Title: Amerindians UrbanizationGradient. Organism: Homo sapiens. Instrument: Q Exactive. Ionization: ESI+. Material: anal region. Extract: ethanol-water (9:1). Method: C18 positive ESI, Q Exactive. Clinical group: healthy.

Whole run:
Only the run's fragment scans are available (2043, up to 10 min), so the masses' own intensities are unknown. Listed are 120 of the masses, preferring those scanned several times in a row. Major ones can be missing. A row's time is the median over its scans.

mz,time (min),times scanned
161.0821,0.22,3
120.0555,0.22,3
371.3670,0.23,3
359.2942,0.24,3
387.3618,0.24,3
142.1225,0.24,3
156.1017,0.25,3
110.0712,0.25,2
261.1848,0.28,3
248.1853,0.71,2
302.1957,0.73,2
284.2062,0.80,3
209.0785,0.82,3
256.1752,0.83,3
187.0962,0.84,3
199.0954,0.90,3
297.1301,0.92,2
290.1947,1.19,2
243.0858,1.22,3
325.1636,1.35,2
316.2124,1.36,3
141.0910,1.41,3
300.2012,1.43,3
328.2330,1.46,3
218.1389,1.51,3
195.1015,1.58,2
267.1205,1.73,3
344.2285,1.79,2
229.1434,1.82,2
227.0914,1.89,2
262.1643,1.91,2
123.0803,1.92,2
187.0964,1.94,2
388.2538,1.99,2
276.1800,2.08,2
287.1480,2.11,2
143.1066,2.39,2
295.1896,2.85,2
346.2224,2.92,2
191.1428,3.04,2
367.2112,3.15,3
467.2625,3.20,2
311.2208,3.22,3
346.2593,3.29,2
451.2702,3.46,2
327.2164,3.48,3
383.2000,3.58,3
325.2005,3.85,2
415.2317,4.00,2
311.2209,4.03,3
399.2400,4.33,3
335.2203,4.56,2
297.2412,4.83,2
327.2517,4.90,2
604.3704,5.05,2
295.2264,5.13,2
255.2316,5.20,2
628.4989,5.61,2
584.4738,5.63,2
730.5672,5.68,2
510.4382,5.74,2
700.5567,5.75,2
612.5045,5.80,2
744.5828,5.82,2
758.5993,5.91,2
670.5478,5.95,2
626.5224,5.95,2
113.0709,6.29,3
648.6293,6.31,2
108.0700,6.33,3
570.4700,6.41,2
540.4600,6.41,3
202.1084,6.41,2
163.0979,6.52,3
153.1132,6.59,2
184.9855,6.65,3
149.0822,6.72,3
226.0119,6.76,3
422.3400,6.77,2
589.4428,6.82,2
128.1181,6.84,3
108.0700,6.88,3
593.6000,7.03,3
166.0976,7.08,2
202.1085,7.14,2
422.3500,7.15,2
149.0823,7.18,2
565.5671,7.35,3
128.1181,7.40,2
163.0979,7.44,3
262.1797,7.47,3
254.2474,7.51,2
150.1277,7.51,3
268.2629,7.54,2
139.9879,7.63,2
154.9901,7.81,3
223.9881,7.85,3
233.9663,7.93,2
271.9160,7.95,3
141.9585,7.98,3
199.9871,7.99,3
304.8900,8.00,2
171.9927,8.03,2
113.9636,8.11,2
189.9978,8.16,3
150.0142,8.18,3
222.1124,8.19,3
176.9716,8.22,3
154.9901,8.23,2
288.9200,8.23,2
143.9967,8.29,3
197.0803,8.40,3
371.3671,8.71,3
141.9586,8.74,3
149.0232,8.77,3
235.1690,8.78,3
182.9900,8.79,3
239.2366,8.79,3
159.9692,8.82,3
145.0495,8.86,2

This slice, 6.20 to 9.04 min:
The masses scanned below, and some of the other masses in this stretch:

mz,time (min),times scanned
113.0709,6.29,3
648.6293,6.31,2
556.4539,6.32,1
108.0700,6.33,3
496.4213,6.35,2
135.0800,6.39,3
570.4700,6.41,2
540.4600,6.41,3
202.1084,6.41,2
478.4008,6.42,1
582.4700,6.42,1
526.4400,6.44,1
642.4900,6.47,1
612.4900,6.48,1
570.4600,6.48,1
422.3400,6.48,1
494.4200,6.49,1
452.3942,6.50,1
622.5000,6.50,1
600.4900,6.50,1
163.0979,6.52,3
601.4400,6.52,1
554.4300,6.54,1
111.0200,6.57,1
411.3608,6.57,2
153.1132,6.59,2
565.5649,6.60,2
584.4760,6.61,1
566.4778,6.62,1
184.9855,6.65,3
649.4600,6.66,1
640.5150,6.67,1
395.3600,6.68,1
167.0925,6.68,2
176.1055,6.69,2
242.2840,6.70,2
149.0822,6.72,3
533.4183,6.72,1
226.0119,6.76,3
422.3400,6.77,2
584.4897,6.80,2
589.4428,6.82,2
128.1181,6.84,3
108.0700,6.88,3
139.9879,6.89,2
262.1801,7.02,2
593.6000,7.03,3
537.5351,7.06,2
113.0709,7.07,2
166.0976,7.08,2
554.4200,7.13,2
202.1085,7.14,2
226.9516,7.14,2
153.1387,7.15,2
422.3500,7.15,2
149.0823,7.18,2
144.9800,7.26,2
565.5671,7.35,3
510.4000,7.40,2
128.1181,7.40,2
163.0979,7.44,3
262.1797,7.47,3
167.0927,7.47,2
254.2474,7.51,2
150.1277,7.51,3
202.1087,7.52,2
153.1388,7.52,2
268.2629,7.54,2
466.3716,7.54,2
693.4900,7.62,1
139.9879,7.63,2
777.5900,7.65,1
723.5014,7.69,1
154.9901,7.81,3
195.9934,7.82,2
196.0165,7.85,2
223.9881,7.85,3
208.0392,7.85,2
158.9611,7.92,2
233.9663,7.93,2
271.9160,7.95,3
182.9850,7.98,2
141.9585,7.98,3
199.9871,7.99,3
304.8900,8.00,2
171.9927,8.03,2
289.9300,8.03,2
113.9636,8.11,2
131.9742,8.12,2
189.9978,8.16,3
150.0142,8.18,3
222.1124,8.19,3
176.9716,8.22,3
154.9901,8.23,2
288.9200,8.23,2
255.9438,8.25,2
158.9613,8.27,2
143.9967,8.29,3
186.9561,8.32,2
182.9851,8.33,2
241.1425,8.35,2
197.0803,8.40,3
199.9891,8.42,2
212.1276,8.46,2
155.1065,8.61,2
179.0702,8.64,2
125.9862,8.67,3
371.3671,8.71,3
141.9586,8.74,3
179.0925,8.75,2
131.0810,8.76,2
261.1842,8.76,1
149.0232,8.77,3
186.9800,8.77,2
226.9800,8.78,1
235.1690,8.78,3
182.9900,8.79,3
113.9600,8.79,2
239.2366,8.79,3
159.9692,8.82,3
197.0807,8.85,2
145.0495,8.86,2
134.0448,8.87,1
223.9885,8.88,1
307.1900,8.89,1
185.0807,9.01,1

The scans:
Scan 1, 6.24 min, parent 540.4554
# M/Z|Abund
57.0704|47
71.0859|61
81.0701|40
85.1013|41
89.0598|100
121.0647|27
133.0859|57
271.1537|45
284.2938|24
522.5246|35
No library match. Formula: undetermined. Low-mass fragments fit 89.0598 C4H9O2+, 85.1013 C6H13+, 81.0701 C6H9+, 71.0859 C5H11+, 57.0704 C4H9+. Commonly read as 89.0598 (polyethylene glycol unit), though other structures fit.

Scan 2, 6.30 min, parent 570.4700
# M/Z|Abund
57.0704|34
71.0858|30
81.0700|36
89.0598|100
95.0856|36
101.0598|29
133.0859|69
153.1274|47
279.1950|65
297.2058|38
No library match. Formula: undetermined. Low-mass fragments fit 95.0856 C7H11+, 89.0598 C4H9O2+, 81.0700 C6H9+, 71.0858 C5H11+, 57.0704 C4H9+. Commonly read as 89.0598 (polyethylene glycol unit), though other structures fit.

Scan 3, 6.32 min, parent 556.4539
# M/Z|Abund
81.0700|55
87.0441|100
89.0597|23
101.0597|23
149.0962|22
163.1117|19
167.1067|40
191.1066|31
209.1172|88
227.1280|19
Fragment formulas: 209.1172 C12H17O3+, 191.1066 C12H15O2+, 167.1067 C10H15O2+, 101.0597 C5H9O2+, 87.0441 C4H7O2+, 81.0700 C6H9+. C32H62NO6+; most likely C32H58O6 as [M+NH4]+. No structure assigned. Confidence 0.85.

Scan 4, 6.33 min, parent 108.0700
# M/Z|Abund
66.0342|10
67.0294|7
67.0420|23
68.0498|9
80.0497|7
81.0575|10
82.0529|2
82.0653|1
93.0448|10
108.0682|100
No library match. Formula: undetermined. Low-mass fragments fit 93.0448 C5H5N2+, 80.0497 C5H6N+, 68.0498 C4H6N+, 67.0294 C3H3N2+, 66.0342 C4H4N+.

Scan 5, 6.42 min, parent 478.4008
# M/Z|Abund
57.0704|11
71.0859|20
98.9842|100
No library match. Tentative formulas, best first: C26H57NO4P+, score 0.33. Low-mass fragments fit 71.0859 C5H11+, 57.0704 C4H9+.

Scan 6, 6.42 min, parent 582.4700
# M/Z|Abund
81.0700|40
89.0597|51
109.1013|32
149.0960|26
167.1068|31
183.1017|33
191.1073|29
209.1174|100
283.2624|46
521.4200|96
Ion formula probably C32H65NNaO6+. Another ion of the same compound would help confirm this. Confidence 0.68.

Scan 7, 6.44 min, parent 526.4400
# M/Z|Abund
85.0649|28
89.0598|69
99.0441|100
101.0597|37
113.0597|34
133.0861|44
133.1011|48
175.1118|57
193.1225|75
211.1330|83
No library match. Formula: undetermined. Low-mass fragments fit 133.1011 C10H13+, 133.0861 C6H13O3+, 89.0598 C4H9O2+, 85.0649 C5H9O+. Commonly read as 133.0861 (polyethylene glycol unit), 89.0598 (polyethylene glycol unit), though other structures fit.

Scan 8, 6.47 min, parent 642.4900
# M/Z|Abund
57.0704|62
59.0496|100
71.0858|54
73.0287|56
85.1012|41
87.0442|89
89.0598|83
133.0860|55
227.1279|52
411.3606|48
Ion formula probably C34H69NNaO8+. Another ion of the same compound would help confirm this. Confidence 0.80.

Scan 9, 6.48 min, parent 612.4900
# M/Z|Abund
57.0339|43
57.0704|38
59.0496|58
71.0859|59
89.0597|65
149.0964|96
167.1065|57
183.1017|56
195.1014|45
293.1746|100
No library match. Formula: undetermined. Low-mass fragments fit 149.0964 C10H13O+, 89.0597 C4H9O2+, 71.0859 C5H11+, 59.0496 C3H7O+, 57.0339 C3H5O+. Commonly read as 89.0597 (polyethylene glycol unit), though other structures fit.

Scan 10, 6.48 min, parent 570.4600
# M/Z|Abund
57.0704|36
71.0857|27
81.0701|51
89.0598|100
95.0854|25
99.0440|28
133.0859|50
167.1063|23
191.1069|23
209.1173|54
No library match. Formula: undetermined. Low-mass fragments fit 95.0854 C7H11+, 89.0598 C4H9O2+, 81.0701 C6H9+, 71.0857 C5H11+, 57.0704 C4H9+. Commonly read as 89.0598 (polyethylene glycol unit), though other structures fit.

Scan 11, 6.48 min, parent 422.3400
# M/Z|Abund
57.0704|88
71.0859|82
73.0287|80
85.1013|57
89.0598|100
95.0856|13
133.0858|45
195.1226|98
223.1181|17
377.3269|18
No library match. Formula: undetermined. Low-mass fragments fit 89.0598 C4H9O2+, 85.1013 C6H13+, 73.0287 C3H5O2+, 71.0859 C5H11+, 57.0704 C4H9+. Commonly read as 89.0598 (polyethylene glycol unit), though other structures fit.

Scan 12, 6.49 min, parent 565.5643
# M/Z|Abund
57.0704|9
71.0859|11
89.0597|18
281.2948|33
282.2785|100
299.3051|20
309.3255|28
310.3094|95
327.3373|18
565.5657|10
Fragment formulas: 310.3094 C20H40NO+, 282.2785 C18H36NO+, 281.2948 C18H37N2+. Likely N-[2-(hexadecanoylamino)ethyl]octadecanamide, CCCCCCCCCCCCCCCCCC(=O)NCCNC(=O)CCCCCCCCCCCCCCC or a close isomer (C36H72N2O2, [M+H]+). Confidence 0.71.

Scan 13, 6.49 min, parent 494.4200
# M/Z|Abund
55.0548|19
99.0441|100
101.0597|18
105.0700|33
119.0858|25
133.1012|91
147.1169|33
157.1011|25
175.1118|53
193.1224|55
Assigned product ions: 193.1224 C12H17O2+, 133.1012 C10H13+, 99.0441 C5H7O2+. C30H56NO4+; most likely C30H52O4 as [M+NH4]+. No structure assigned. Confidence 0.81.

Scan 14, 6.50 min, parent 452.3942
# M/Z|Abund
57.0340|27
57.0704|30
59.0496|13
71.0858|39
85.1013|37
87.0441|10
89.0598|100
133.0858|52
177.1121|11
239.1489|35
Fragment formulas: 239.1489 C10H23O6+, 85.1013 C6H13+, 71.0858 C5H11+, 57.0704 C4H9+. Tentatively CCCCCCCCCCCCCCOCCOCCOCCOCCOCCO or a related isomer (C24H50O6, [M+NH4]+). Confidence 0.53. Class: Organooxygen compounds.

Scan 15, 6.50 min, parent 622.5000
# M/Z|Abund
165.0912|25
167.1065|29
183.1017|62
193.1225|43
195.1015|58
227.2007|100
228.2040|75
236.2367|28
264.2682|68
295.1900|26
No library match. Formula: undetermined.

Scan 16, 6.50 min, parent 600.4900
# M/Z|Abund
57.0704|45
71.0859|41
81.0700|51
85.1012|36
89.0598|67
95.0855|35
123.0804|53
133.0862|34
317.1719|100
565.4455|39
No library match. Formula: undetermined. Low-mass fragments fit 89.0598 C4H9O2+, 85.1012 C6H13+, 81.0700 C6H9+, 71.0859 C5H11+, 57.0704 C4H9+. Commonly read as 89.0598 (polyethylene glycol unit), though other structures fit.

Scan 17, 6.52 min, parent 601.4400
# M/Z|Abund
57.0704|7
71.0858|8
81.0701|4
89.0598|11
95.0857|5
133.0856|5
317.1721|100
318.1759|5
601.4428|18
C35H62NaO6+; most likely C35H62O6 as [M+Na]+. No structure assigned. Another ion of the same compound would help confirm this. Confidence 0.80.

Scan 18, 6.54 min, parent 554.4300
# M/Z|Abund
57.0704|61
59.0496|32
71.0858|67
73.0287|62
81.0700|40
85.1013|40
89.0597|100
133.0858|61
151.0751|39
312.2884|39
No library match. Formula: undetermined. Low-mass fragments fit 89.0597 C4H9O2+, 85.1013 C6H13+, 73.0287 C3H5O2+, 71.0858 C5H11+, 57.0704 C4H9+. Commonly read as 89.0597 (polyethylene glycol unit), though other structures fit.

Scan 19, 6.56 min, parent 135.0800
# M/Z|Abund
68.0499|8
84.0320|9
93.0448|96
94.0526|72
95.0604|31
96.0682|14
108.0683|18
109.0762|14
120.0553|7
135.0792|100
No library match. Formula: undetermined. Mass differences fit HCN to 108.0683. Low-mass fragments fit 120.0553 C6H6N3+, 95.0604 C5H7N2+, 93.0448 C5H5N2+, 68.0499 C4H6N+.

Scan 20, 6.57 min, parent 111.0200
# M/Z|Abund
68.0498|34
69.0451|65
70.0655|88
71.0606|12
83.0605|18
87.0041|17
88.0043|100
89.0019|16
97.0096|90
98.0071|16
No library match. Formula: undetermined.

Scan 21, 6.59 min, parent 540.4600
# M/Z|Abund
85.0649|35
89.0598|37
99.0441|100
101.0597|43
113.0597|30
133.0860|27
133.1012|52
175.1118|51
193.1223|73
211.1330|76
Peaks explained: 211.1330 C12H19O3+, 193.1223 C12H17O2+, 175.1118 C12H15O+, 133.1012 C10H13+, 101.0597 C5H9O2+, 99.0441 C5H7O2+. Ion formula probably C32H62NO5+. Confidence 0.58.

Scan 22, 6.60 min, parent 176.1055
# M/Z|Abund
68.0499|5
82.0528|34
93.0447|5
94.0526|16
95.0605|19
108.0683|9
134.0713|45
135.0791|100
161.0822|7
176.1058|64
Ion formula probably C9H15NNaO+. Another ion of the same compound would help confirm this.

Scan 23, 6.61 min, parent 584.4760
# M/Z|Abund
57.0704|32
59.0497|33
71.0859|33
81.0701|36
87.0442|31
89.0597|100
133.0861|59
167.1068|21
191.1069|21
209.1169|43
C30H66NO9+; most likely C30H62O9 as [M+NH4]+. No structure assigned. A better scan would help confirm this. Confidence 0.77.
Structure candidates for C30H62O9 [M+NH4]+, most likely first: 28% CCCCCCCCCCCCCCOCCOCCOCCOCCOCCOCCOCCOCCO; 72% not listed

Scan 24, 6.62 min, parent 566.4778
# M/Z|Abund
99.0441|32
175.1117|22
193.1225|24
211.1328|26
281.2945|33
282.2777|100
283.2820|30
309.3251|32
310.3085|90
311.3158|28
Ion formula probably C34H64NO5+. The call may need more than this one scan. Confidence 0.56.

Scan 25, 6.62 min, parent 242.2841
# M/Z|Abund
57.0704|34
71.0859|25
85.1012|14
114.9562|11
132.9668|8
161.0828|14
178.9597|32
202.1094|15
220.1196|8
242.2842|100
Assigned product ions: 85.1012 C6H13+, 71.0859 C5H11+, 57.0704 C4H9+. The ion is C16H36N+.

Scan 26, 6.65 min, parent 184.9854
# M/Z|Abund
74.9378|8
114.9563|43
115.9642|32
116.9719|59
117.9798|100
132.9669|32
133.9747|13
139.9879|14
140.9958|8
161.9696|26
Likely inorganic or metal-containing ion. Confidence 0.80.

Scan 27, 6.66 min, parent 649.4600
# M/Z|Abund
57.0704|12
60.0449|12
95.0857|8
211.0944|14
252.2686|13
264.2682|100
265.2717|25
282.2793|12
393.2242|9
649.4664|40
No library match. Formula: undetermined. Low-mass fragments fit 95.0857 C7H11+, 60.0449 C2H6NO+, 57.0704 C4H9+.

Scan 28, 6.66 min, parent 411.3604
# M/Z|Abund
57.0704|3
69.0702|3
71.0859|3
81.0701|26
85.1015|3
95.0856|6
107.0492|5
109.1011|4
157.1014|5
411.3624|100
Fragment formulas: 157.1014 C12H13+, 107.0492 C7H7O+, 95.0856 C7H11+, 81.0701 C6H9+. C29H47O+; most likely C29H46O as [M+H]+. No structure assigned. Confidence 0.81.
Structure candidates, most likely first: 32% Stigmasta-3,5-dien-7-one, CCC(CCC(C)C1CCC2C3C(=O)C=C4C=CCCC4(C)C3CCC12C)C(C)C as [M+H]+; 6% CCC(CCC(C)C1CCC2C3C(=O)C=C4CC(O)CCC4(C)C3CCC12C)C(C)C as [M+H-H2O]+; 4% Stigmasta-4,6-dien-3-one, CCC(CCC(C)C1CCC2C3C=CC4=CC(=O)CCC4(C)C3CCC12C)C(C)C as [M+H]+; 58% not listed

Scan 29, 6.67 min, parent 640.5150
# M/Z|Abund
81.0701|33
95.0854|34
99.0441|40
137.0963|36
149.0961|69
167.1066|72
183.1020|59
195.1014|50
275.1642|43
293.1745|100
Ion formula probably C37H70NO7+. A better scan would help confirm this. Confidence 0.83.

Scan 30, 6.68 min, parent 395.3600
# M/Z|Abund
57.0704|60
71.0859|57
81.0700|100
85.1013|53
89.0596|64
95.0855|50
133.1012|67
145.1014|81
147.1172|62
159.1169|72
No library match. Formula: undetermined. Low-mass fragments fit 159.1169 C12H15+, 145.1014 C11H13+, 133.1012 C10H13+, 89.0596 C4H9O2+, 81.0700 C6H9+. Commonly read as 89.0596 (polyethylene glycol unit), though other structures fit.

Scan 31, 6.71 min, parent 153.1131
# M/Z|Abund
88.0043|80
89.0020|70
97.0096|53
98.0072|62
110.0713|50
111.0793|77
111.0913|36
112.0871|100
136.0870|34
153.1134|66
Fragments: 112.0871 C5H10N3+, 111.0913 C6H11N2+, 110.0713 C5H8N3+. Ion formula probably C7H13N4+.

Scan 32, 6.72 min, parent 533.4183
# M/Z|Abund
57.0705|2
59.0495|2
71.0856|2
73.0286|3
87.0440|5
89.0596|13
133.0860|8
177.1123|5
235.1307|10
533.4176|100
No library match. Formula: undetermined. Low-mass fragments fit 89.0596 C4H9O2+, 87.0440 C4H7O2+, 73.0286 C3H5O2+, 71.0856 C5H11+, 59.0495 C3H7O+. Commonly read as 89.0596 (polyethylene glycol unit), though other structures fit.

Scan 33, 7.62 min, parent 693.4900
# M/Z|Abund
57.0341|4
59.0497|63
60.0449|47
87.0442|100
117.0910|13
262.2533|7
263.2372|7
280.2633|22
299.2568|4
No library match. Tentative formulas, best first: C35H69N2O11+, score 0.12. Low-mass fragments fit 87.0442 C4H7O2+, 60.0449 C2H6NO+, 59.0497 C3H7O+.

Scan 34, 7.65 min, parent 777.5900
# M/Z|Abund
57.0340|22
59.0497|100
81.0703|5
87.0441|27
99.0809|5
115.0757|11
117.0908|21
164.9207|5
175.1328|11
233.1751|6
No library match. Formula: undetermined. Low-mass fragments fit 115.0757 C6H11O2+, 87.0441 C4H7O2+, 59.0497 C3H7O+, 57.0340 C3H5O+.

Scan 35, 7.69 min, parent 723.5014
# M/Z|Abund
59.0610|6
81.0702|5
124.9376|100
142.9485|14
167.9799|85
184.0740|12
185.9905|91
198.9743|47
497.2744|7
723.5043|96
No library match. Formula: undetermined. Low-mass fragments fit 81.0702 C6H9+, 59.0610 C2H7N2+.

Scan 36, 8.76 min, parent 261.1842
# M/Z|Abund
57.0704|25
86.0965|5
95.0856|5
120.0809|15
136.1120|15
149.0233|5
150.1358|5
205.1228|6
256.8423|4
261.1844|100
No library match. Formula: undetermined. Mass differences fit C4H8 to 205.1228. Low-mass fragments fit 95.0856 C7H11+, 86.0965 C5H12N+, 57.0704 C4H9+. Commonly read as 86.0965 (leucine or isoleucine immonium), though other structures fit.

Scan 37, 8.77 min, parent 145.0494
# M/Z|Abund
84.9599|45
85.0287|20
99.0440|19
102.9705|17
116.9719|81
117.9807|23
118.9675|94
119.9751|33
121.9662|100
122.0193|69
The ion is C6H9O4+. Much of the strong signal is not assigned to this ion.

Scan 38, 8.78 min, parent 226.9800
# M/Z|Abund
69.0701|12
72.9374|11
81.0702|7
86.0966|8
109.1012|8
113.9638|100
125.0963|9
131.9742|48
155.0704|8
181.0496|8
Probably not a sample metabolite as such: iron adduct ion, FeC8H10NOCl+. Confidence 0.67.

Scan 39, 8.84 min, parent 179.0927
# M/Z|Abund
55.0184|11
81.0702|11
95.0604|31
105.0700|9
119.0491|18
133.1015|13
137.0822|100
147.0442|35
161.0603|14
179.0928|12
C8H11N4O+; most likely C8H10N4O as [M+H]+. No structure assigned. A better scan would help confirm this. Confidence 0.85.

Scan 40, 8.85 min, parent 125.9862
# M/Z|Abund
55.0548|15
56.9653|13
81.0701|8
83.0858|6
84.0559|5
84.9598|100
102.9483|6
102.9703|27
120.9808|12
Likely inorganic or metal-containing ion. A better scan would help confirm this. Confidence 0.78.

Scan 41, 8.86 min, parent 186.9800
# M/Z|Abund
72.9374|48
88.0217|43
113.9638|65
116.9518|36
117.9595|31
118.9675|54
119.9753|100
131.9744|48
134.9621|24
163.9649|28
Likely inorganic or metal-containing ion. Confidence 0.80.

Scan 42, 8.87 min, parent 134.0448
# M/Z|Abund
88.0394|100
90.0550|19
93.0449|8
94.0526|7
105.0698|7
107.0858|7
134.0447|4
Fragments: 90.0550 C3H8NO2+, 88.0394 C3H6NO2+. [M+H]+ of C4H7NO4; best candidate, uncertain: Aspartic acid, NC(CC(=O)O)C(=O)O. Confidence 0.69. Class: Carboxylic acids and derivatives.
Structure candidates for C4H7NO4 [M+H]+, most likely first: 69% Aspartic acid, NC(CC(=O)O)C(=O)O; 4% 2-(carboxyamino)propanoic acid, CC(NC(=O)O)C(=O)O; 27% not listed

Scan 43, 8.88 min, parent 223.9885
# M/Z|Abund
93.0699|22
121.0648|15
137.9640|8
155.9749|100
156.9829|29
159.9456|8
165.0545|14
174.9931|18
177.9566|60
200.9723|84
Likely inorganic or metal-containing ion. Confidence 0.80.

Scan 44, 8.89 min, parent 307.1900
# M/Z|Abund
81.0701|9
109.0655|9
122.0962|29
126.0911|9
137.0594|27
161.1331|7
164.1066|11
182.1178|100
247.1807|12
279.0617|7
Ion formula probably C18H27O4+. The call may need more than this one scan. Much of the strong signal is not assigned to this ion.

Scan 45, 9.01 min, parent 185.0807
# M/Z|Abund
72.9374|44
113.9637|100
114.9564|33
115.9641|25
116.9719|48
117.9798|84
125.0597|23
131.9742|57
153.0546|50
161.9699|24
Peaks explained: 153.0546 C8H9O3+, 125.0597 C7H9O2+. C9H13O4+; most likely C9H12O4 as [M+H]+. No structure assigned. Much of the strong signal is not assigned to this ion.

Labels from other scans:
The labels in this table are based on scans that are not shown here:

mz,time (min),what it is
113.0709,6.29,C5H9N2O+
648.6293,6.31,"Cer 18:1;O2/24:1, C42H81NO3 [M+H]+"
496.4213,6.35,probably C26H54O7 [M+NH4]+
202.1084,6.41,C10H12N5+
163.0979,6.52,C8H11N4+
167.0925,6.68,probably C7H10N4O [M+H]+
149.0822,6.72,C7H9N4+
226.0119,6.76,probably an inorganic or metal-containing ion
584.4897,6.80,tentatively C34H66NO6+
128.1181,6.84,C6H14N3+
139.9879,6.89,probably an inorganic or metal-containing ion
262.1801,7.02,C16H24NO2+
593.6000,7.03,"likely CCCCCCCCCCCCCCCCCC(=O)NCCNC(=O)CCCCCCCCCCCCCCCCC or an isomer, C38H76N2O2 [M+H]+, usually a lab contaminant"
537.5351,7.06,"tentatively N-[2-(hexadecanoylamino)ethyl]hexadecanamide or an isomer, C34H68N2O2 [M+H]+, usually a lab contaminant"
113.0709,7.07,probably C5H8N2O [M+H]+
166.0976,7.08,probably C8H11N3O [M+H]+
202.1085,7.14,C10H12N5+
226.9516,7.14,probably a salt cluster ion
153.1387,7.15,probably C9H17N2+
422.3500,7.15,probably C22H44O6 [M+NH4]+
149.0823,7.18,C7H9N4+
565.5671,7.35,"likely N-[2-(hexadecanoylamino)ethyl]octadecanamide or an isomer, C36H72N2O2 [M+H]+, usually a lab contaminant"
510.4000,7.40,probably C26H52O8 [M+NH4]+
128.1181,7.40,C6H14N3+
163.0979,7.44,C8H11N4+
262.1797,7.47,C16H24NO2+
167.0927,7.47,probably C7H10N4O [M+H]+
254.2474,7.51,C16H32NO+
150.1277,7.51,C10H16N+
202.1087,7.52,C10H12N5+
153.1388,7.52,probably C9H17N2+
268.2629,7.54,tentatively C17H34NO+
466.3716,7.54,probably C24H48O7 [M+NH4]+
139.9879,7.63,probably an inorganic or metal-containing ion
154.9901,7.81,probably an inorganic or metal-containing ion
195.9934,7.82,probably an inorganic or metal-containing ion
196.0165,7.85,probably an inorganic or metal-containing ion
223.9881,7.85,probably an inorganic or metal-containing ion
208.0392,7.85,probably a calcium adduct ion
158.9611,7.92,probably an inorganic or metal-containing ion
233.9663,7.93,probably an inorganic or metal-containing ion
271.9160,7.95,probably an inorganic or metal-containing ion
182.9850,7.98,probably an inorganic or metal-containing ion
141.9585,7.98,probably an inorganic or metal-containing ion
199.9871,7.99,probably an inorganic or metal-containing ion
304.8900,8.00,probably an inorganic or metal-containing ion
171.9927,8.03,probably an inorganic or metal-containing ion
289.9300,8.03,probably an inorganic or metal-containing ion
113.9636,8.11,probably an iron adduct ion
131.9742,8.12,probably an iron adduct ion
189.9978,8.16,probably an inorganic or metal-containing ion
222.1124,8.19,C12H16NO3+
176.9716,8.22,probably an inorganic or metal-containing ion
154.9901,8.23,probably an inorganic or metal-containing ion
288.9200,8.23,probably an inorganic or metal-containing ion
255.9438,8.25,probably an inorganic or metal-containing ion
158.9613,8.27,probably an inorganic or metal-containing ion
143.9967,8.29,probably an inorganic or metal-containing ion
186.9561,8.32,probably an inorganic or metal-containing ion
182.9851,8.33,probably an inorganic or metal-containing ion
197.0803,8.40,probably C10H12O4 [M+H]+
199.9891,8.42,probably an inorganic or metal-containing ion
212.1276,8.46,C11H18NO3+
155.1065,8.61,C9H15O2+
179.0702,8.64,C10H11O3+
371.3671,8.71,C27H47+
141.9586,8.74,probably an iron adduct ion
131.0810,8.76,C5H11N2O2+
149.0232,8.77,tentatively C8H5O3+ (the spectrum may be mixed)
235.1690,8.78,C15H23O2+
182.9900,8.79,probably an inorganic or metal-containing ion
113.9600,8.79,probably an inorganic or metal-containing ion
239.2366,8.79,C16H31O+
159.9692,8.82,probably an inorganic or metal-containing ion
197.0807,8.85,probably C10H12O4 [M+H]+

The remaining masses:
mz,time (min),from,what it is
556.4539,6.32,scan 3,probably C32H58O6 [M+NH4]+
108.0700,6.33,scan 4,unassigned
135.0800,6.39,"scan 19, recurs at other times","unassigned (perhaps background, or a peak's tail)"
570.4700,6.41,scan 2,unassigned
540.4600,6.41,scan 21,tentatively C32H62NO5+
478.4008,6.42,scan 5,unassigned
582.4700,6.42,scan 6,tentatively C32H65NNaO6+
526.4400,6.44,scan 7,unassigned
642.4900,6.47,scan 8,tentatively C34H69NNaO8+
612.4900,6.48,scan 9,unassigned
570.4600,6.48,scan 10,unassigned
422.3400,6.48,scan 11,unassigned
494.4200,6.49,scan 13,probably C30H52O4 [M+NH4]+
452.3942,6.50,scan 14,"tentatively CCCCCCCCCCCCCCOCCOCCOCCOCCOCCO or an isomer, C24H50O6 [M+NH4]+, usually a lab contaminant"
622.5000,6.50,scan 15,unassigned
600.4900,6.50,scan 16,unassigned
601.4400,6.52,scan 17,probably C35H62O6 [M+Na]+
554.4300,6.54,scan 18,unassigned
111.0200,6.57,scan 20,unassigned
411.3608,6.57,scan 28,probably C29H46O [M+H]+
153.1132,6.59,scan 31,tentatively C7H13N4+
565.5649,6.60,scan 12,"likely N-[2-(hexadecanoylamino)ethyl]octadecanamide or an isomer, C36H72N2O2 [M+H]+, usually a lab contaminant"
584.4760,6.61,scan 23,probably C30H62O9 [M+NH4]+
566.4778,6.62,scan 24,tentatively C34H64NO5+
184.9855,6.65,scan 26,probably an inorganic or metal-containing ion
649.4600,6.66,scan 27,unassigned
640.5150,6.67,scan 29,tentatively C37H70NO7+
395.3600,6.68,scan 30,unassigned
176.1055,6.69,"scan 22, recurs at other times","tentatively C9H15NNaO+ (perhaps background, or a peak's tail)"
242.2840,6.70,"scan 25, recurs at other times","probably C16H36N+ (perhaps background, or a peak's tail)"
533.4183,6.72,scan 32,unassigned
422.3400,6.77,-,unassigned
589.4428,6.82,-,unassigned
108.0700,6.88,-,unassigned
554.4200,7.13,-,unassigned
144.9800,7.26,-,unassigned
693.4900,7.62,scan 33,unassigned
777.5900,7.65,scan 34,unassigned
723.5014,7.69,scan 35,unassigned
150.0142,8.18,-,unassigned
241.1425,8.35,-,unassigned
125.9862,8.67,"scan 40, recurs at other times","probably an inorganic or metal-containing ion (perhaps background, or a peak's tail)"
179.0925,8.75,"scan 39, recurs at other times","probably C8H10N4O [M+H]+ (perhaps background, or a peak's tail)"
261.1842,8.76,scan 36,unassigned
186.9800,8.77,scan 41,probably an inorganic or metal-containing ion
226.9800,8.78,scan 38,probably an iron adduct ion
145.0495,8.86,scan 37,probably C6H9O4+ (the spectrum may be mixed)
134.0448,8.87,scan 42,"tentatively Aspartic acid, C4H7NO4 [M+H]+"
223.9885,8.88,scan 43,probably an inorganic or metal-containing ion
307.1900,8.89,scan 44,tentatively C18H27O4+ (the spectrum may be mixed)
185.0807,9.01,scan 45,probably C9H12O4 [M+H]+ (the spectrum may be mixed)